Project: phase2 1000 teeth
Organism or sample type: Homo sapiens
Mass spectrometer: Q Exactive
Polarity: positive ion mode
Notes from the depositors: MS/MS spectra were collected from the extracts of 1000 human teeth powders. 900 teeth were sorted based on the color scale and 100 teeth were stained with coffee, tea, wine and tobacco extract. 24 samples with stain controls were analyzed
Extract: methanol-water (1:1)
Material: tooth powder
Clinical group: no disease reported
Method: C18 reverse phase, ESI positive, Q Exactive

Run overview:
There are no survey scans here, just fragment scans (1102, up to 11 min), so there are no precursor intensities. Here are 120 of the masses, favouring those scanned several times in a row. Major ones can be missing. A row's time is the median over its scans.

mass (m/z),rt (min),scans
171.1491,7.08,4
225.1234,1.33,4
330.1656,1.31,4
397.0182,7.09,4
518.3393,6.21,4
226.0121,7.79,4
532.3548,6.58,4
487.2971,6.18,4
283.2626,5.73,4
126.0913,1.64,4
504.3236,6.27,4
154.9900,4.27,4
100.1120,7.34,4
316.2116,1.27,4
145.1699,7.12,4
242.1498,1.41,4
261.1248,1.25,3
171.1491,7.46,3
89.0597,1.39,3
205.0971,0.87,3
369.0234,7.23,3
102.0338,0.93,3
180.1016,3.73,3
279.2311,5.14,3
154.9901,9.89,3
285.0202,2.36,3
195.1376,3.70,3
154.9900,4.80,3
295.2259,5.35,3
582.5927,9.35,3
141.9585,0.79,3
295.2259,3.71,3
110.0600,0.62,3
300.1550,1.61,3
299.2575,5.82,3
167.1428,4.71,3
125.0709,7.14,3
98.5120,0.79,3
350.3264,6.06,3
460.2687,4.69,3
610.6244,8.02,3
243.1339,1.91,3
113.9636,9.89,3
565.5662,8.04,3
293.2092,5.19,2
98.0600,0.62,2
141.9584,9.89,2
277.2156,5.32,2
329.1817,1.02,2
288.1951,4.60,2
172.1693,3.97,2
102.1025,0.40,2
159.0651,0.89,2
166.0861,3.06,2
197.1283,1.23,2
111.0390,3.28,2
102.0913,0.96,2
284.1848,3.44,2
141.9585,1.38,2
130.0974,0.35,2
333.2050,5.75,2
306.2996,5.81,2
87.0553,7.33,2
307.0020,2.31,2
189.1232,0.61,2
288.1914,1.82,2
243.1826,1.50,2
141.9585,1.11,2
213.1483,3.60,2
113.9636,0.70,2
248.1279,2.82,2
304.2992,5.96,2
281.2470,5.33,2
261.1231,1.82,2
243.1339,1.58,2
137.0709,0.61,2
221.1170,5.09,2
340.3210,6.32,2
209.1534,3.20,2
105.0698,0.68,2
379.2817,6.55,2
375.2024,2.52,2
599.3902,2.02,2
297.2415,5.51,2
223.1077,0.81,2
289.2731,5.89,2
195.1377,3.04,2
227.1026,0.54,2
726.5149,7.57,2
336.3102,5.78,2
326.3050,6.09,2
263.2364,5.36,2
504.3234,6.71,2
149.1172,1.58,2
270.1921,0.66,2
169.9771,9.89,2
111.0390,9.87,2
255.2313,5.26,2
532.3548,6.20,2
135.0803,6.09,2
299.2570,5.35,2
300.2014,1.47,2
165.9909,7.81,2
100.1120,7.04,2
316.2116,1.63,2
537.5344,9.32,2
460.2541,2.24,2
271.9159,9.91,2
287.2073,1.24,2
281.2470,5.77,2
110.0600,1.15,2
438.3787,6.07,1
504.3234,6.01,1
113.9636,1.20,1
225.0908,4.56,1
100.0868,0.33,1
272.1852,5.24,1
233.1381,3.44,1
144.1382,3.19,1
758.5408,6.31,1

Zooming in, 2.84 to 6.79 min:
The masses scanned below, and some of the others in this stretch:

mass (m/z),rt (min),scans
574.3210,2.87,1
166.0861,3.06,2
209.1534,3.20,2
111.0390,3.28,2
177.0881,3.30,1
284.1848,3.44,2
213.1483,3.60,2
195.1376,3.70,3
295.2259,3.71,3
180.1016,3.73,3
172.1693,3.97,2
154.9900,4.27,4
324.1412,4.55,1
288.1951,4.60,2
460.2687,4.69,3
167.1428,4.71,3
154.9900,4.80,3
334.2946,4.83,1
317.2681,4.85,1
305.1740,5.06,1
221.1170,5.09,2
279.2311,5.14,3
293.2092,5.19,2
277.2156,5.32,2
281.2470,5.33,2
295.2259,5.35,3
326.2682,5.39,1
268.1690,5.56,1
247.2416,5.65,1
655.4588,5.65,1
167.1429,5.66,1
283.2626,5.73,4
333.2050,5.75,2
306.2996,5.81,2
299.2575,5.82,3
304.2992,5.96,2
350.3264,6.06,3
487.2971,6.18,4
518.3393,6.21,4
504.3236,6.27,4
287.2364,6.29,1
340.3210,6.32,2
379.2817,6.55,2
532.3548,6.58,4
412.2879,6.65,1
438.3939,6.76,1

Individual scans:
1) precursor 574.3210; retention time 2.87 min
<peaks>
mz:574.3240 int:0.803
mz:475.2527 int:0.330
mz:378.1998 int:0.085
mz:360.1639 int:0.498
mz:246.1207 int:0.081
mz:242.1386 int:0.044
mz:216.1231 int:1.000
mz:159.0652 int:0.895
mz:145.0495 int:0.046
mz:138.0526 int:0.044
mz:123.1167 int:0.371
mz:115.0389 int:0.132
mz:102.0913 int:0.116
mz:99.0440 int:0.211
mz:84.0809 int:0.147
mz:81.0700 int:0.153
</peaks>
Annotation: Ranked ion formulas (unconfirmed): C28H48NO11+, score 0.79. If C28H48NO11+: fragments: 475.2527 C23H39O10+, 360.1639 C16H26NO8+, 242.1386 C12H20NO4+, 216.1231 C10H18NO4+, 159.0652 C7H11O4+, 145.0495 C6H9O4+, 123.1167 C9H15+, 115.0389 C5H7O3+, 99.0440 C5H7O2+, 81.0700 C6H9+. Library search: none.

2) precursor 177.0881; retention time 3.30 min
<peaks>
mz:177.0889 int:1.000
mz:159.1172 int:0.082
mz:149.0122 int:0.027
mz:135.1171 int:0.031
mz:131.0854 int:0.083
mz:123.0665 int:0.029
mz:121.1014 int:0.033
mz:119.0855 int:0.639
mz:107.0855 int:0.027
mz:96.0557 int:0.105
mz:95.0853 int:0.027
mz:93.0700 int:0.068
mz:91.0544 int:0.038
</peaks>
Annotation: Small ions: 121.1014 C9H13+, 96.0557 C4H6N3+, 93.0700 C7H9+. No formula scored well. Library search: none.

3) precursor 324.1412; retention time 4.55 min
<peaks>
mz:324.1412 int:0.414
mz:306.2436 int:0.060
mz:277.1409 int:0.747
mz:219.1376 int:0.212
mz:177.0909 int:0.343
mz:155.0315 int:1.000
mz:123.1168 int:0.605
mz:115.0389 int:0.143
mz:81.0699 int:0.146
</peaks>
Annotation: Likely formula C14H23NO6 ([M+Na]+, ion C14H23NNaO6+). Estimated probability 0.93. Class: Fatty Acyls.
Peak assignments:
324.1412 precursor
177.0909 C11H13O2+
155.0315 C5H8NaO4+
123.1168 C9H15+
115.0389 C5H7O3+
81.0699 C6H9+

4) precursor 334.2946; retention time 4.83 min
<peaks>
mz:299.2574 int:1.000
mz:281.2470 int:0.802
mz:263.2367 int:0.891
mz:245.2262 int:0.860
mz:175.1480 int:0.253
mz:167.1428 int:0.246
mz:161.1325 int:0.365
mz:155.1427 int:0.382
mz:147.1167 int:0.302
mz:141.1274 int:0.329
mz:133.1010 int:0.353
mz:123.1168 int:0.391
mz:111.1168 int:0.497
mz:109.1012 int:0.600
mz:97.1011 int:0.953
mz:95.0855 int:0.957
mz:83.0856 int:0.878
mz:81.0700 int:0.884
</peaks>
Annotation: [M+NH4]+ of C18H36O4; probably 9,10-Dihydroxystearic acid, CCCCCCCCC(O)C(O)CCCCCCCC(=O)O or a near isomer. Estimated probability 0.88. Class: Fatty Acyls.
Possible structures for C18H36O4 [M+NH4]+ (probability):
9,10-Dihydroxystearic acid, CCCCCCCCC(O)C(O)CCCCCCCC(=O)O 47%
9,18-dihydroxyoctadecanoic acid, O=C(O)CCCCCCCC(O)CCCCCCCCCO 5%
10,11-dihydroxy stearic acid, CCCCCCCC(O)C(O)CCCCCCCCC(=O)O 4%
10,18-dihydroxyoctadecanoic acid, O=C(O)CCCCCCCCC(O)CCCCCCCCO 4%
8,10-dihydroxyoctadecanoic acid, CCCCCCCCC(O)CC(O)CCCCCCC(=O)O 3%
something else 37%
Peak assignments:
299.2574 C18H35O3+
281.2470 C18H33O2+
263.2367 C18H31O+
245.2262 C18H29+
175.1480 C13H19+
167.1428 C11H19O+
161.1325 C12H17+
155.1427 C10H19O+
147.1167 C11H15+
141.1274 C9H17O+
133.1010 C10H13+
123.1168 C9H15+
111.1168 C8H15+
109.1012 C8H13+
97.1011 C7H13+
95.0855 C7H11+
83.0856 C6H11+
81.0700 C6H9+

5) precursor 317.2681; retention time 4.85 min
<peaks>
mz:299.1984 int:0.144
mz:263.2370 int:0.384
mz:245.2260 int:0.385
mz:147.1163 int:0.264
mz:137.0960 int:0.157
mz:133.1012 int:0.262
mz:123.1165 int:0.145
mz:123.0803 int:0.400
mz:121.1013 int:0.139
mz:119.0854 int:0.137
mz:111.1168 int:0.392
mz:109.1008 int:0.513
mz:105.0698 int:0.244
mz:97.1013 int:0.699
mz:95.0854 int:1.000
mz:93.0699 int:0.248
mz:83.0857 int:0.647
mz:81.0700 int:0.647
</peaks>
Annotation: Elutes with scan 4, and together they fit one molecule, C18H36O4, as [M+NH4]+ there and [M+H]+ here. So this ion is probably C18H37O4+.
Peak assignments:
263.2370 C18H31O+
245.2260 C18H29+
147.1163 C11H15+
137.0960 C9H13O+
133.1012 C10H13+
123.1165 C9H15+
123.0803 C8H11O+
121.1013 C9H13+
119.0854 C9H11+
111.1168 C8H15+
109.1008 C8H13+
105.0698 C8H9+
97.1013 C7H13+
95.0854 C7H11+
93.0699 C7H9+
83.0857 C6H11+
81.0700 C6H9+

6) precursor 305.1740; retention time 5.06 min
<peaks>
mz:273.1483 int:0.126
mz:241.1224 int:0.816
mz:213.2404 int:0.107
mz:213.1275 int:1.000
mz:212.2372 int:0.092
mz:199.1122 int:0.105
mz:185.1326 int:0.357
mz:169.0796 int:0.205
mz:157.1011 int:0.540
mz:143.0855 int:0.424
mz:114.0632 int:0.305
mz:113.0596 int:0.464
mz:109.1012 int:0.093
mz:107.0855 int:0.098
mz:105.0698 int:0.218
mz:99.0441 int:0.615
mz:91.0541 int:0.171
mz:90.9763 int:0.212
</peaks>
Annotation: Composition C18H25O4+; not identified further. Estimated probability 0.92.
Peak assignments:
273.1483 C17H21O3+
241.1224 C16H17O2+
213.1275 C15H17O+
199.1122 C14H15O+
185.1326 C14H17+
157.1011 C12H13+
143.0855 C11H11+
113.0596 C6H9O2+
109.1012 C8H13+
107.0855 C8H11+
105.0698 C8H9+
99.0441 C5H7O2+
91.0541 C7H7+

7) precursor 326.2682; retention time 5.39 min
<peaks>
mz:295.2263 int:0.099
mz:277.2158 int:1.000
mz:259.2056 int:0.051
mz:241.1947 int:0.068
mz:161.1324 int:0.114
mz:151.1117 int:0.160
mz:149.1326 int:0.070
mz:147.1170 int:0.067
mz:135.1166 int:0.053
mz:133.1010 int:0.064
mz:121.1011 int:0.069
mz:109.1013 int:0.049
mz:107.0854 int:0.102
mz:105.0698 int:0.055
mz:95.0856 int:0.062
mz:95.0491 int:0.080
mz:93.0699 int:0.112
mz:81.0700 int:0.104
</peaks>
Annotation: Composition C19H36NO3+; not identified further. Estimated probability 0.99.
Peak assignments:
295.2263 C18H31O3+
277.2158 C18H29O2+
259.2056 C18H27O+
241.1947 C18H25+
161.1324 C12H17+
151.1117 C10H15O+
149.1326 C11H17+
147.1170 C11H15+
135.1166 C10H15+
133.1010 C10H13+
121.1011 C9H13+
109.1013 C8H13+
107.0854 C8H11+
105.0698 C8H9+
95.0856 C7H11+
95.0491 C6H7O+
93.0699 C7H9+
81.0700 C6H9+

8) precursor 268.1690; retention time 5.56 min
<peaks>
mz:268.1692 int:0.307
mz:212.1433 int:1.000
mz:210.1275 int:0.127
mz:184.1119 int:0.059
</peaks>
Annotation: Composition C18H22NO+; not identified further. Estimated probability 1.00.
Peak assignments:
268.1692 precursor
212.1433 C15H18N+
210.1275 C15H16N+
184.1119 C13H14N+

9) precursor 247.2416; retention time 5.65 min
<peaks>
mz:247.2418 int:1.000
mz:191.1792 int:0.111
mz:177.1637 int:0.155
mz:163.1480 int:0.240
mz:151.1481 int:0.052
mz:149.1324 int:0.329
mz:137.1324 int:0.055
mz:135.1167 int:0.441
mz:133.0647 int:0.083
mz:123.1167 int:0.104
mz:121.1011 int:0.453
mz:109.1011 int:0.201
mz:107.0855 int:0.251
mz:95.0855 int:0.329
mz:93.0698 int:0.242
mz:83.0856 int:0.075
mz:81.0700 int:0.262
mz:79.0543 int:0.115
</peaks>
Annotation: Composition C18H31+; not identified further. Estimated probability 1.00.
Peak assignments:
247.2418 precursor
191.1792 C14H23+
177.1637 C13H21+
163.1480 C12H19+
151.1481 C11H19+
149.1324 C11H17+
137.1324 C10H17+
135.1167 C10H15+
123.1167 C9H15+
121.1011 C9H13+
109.1011 C8H13+
107.0855 C8H11+
95.0855 C7H11+
93.0698 C7H9+
83.0856 C6H11+
81.0700 C6H9+
79.0543 C6H7+

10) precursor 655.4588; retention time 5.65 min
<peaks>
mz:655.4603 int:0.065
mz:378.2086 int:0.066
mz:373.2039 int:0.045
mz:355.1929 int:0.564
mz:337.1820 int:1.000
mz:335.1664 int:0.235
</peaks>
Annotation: Level 4: C37H66O7S | [M+H]+.
Peak assignments:
655.4603 precursor
373.2039 C19H33O5S+
355.1929 C19H31O4S+
337.1820 C19H29O3S+
335.1664 C19H27O3S+

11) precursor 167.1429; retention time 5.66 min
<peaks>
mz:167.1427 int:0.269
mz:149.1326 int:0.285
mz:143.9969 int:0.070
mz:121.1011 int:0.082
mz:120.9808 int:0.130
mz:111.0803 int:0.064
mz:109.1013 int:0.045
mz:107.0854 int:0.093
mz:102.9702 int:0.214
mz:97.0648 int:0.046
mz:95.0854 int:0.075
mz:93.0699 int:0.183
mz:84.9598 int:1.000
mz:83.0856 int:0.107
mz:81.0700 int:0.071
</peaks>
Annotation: Composition C11H19O+; not identified further. Some main peaks are unassigned, so the spectrum may be mixed.

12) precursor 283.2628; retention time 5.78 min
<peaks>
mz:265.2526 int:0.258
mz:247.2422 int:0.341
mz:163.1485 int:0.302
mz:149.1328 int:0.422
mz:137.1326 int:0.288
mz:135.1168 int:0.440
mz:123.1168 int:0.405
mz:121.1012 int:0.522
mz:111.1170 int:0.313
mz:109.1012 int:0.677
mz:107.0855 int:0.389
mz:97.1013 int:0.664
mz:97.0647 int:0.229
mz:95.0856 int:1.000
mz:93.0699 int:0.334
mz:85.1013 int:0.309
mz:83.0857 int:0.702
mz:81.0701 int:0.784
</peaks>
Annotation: Tentative: FA 18:1 (C18H34O2, [M+H]+). Class: fatty acid.
Peak assignments:
265.2526 C18H33O+
247.2422 C18H31+
149.1328 C11H17+
137.1326 C10H17+
135.1168 C10H15+
123.1168 C9H15+
121.1012 C9H13+
111.1170 C8H15+
109.1012 C8H13+
107.0855 C8H11+
97.1013 C7H13+
97.0647 C6H9O+
95.0856 C7H11+
93.0699 C7H9+
85.1013 C6H13+
83.0857 C6H11+
81.0701 C6H9+

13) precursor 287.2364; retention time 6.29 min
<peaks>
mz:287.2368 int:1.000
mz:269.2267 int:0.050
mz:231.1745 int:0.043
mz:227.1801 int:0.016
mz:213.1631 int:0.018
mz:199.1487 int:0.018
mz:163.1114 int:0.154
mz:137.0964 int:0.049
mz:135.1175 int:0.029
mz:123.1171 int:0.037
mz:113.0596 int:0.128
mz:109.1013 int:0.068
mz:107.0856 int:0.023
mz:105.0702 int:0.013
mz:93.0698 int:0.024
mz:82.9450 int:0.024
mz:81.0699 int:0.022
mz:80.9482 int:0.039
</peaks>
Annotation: Likely formula C20H30O ([M+H]+, ion C20H31O+). Estimated probability 0.87. Class: Prenol lipids.
Peak assignments:
287.2368 precursor
269.2267 C20H29+
231.1745 C16H23O+
227.1801 C17H23+
213.1631 C16H21+
199.1487 C15H19+
163.1114 C11H15O+
137.0964 C9H13O+
135.1175 C10H15+
123.1171 C9H15+
109.1013 C8H13+
107.0856 C8H11+
105.0702 C8H9+
93.0698 C7H9+
81.0699 C6H9+

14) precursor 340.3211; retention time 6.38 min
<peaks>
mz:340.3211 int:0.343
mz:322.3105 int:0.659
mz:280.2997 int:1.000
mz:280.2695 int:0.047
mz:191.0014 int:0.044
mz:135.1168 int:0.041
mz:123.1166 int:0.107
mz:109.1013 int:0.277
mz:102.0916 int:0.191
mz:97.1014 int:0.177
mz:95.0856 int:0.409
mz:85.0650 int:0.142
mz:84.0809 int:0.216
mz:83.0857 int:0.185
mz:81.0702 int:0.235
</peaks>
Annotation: Likely formula C21H41NO2 ([M+H]+, ion C21H42NO2+). Estimated probability 0.90.
Possible structures for C21H41NO2 [M+H]+ (probability):
N-[(E,2S,3R)-3-hydroxynonadec-5-en-2-yl]acetamide, CCCCCCCCCCCCCC=CCC(O)C(C)NC(C)=O 18%
something else 82%
Peak assignments:
340.3211 precursor
322.3105 C21H40NO+
280.2997 C19H38N+
135.1168 C10H15+
123.1166 C9H15+
109.1013 C8H13+
102.0916 C5H12NO+
97.1014 C7H13+
95.0856 C7H11+
85.0650 C5H9O+
84.0809 C5H10N+
83.0857 C6H11+
81.0702 C6H9+

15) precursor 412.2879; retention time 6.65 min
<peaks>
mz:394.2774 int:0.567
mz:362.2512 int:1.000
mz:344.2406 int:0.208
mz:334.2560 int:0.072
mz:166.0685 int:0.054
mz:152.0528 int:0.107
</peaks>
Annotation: Likely formula C23H41NO3S ([M+H]+, ion C23H42NO3S+). Estimated probability 0.98. Class: Azoles.
Peak assignments:
394.2774 C23H40NO2S+
362.2512 C22H36NOS+
344.2406 C22H34NS+
334.2560 C21H36NS+
166.0685 C9H12NS+
152.0528 C8H10NS+

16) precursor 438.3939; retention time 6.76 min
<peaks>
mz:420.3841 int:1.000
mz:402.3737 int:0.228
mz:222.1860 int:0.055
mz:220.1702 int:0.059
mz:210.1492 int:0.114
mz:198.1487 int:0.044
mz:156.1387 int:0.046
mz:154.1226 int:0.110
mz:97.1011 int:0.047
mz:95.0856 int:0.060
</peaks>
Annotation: Level 3: related to FA 22:1, with +C5H9NO (+99.0684 Da). Ion C27H52NO3+, neutral C27H51NO3. The formula is firmer than the structure.
Peak assignments:
420.3841 C27H50NO2+
402.3737 C27H48NO+
222.1860 C14H24NO+
220.1702 C14H22NO+
210.1492 C12H20NO2+
198.1487 C11H20NO2+
156.1387 C9H18NO+
154.1226 C9H16NO+
97.1011 C7H13+
95.0856 C7H11+

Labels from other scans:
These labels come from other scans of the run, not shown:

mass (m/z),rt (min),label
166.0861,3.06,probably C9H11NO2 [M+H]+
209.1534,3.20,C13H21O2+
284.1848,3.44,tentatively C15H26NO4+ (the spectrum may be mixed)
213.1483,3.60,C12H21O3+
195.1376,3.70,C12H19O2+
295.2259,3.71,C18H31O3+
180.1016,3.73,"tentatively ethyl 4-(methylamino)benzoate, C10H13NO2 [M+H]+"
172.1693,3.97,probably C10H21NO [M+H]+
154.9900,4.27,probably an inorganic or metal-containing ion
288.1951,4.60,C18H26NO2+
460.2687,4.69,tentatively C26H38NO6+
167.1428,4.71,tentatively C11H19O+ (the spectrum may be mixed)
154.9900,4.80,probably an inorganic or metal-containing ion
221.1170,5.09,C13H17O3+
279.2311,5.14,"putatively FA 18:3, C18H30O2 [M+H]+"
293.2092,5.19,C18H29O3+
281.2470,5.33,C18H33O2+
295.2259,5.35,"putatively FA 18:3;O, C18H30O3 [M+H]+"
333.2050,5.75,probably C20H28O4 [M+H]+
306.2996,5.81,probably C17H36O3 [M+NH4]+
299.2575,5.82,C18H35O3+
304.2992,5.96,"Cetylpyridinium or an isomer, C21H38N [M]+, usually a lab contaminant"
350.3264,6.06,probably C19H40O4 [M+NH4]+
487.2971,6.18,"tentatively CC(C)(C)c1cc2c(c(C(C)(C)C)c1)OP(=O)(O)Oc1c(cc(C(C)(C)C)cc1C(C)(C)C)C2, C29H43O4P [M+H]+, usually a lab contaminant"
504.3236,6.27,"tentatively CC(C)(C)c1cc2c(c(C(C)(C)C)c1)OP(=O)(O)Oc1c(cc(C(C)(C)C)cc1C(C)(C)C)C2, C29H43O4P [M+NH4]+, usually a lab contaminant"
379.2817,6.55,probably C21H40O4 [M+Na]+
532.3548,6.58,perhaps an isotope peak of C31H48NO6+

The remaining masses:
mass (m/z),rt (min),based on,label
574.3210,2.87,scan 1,unassigned
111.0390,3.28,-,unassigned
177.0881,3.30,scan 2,unassigned
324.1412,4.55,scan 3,probably C14H23NO6 [M+Na]+
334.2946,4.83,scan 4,"likely 9,10-Dihydroxystearic acid or an isomer, C18H36O4 [M+NH4]+"
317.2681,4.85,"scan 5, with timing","probably [M+H]+ of the molecule that gives 334.2946 (likely 9,10-Dihydroxystearic acid or an isomer)"
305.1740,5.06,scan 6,C18H25O4+
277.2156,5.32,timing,probably [M+H-H2O]+ of the molecule that gives 295.2259 (putatively FA 18:3;O)
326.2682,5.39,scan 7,C19H36NO3+
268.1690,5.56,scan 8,C18H22NO+
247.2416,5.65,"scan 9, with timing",probably [M+H-2H2O]+ of the molecule that gives 283.2626 (tentatively FA 18:1 or an isomer)
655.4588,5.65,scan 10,probably C37H66O7S [M+H]+
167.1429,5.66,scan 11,probably C11H19O+ (the spectrum may be mixed)
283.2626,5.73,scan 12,"tentatively FA 18:1 or an isomer, C18H34O2 [M+H]+"
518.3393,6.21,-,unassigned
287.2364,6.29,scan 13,probably C20H30O [M+H]+
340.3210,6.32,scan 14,probably C21H41NO2 [M+H]+
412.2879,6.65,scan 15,probably C23H41NO3S [M+H]+
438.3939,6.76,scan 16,C27H52NO3+

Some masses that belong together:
- At 4.83 min, 2 masses probably come from one molecule, likely 9,10-Dihydroxystearic acid or an isomer (C18H36O4): 334.2946 [M+NH4]+ and 317.2681 [M+H]+.
- At 5.35 min, 2 masses probably come from one molecule, putatively FA 18:3;O (C18H30O3): 295.2259 [M+H]+ and 277.2156 [M+H-H2O]+.
- At 5.73 min, 2 masses probably come from one molecule, tentatively FA 18:1 or an isomer (C18H34O2): 283.2626 [M+H]+ and 247.2416 [M+H-2H2O]+.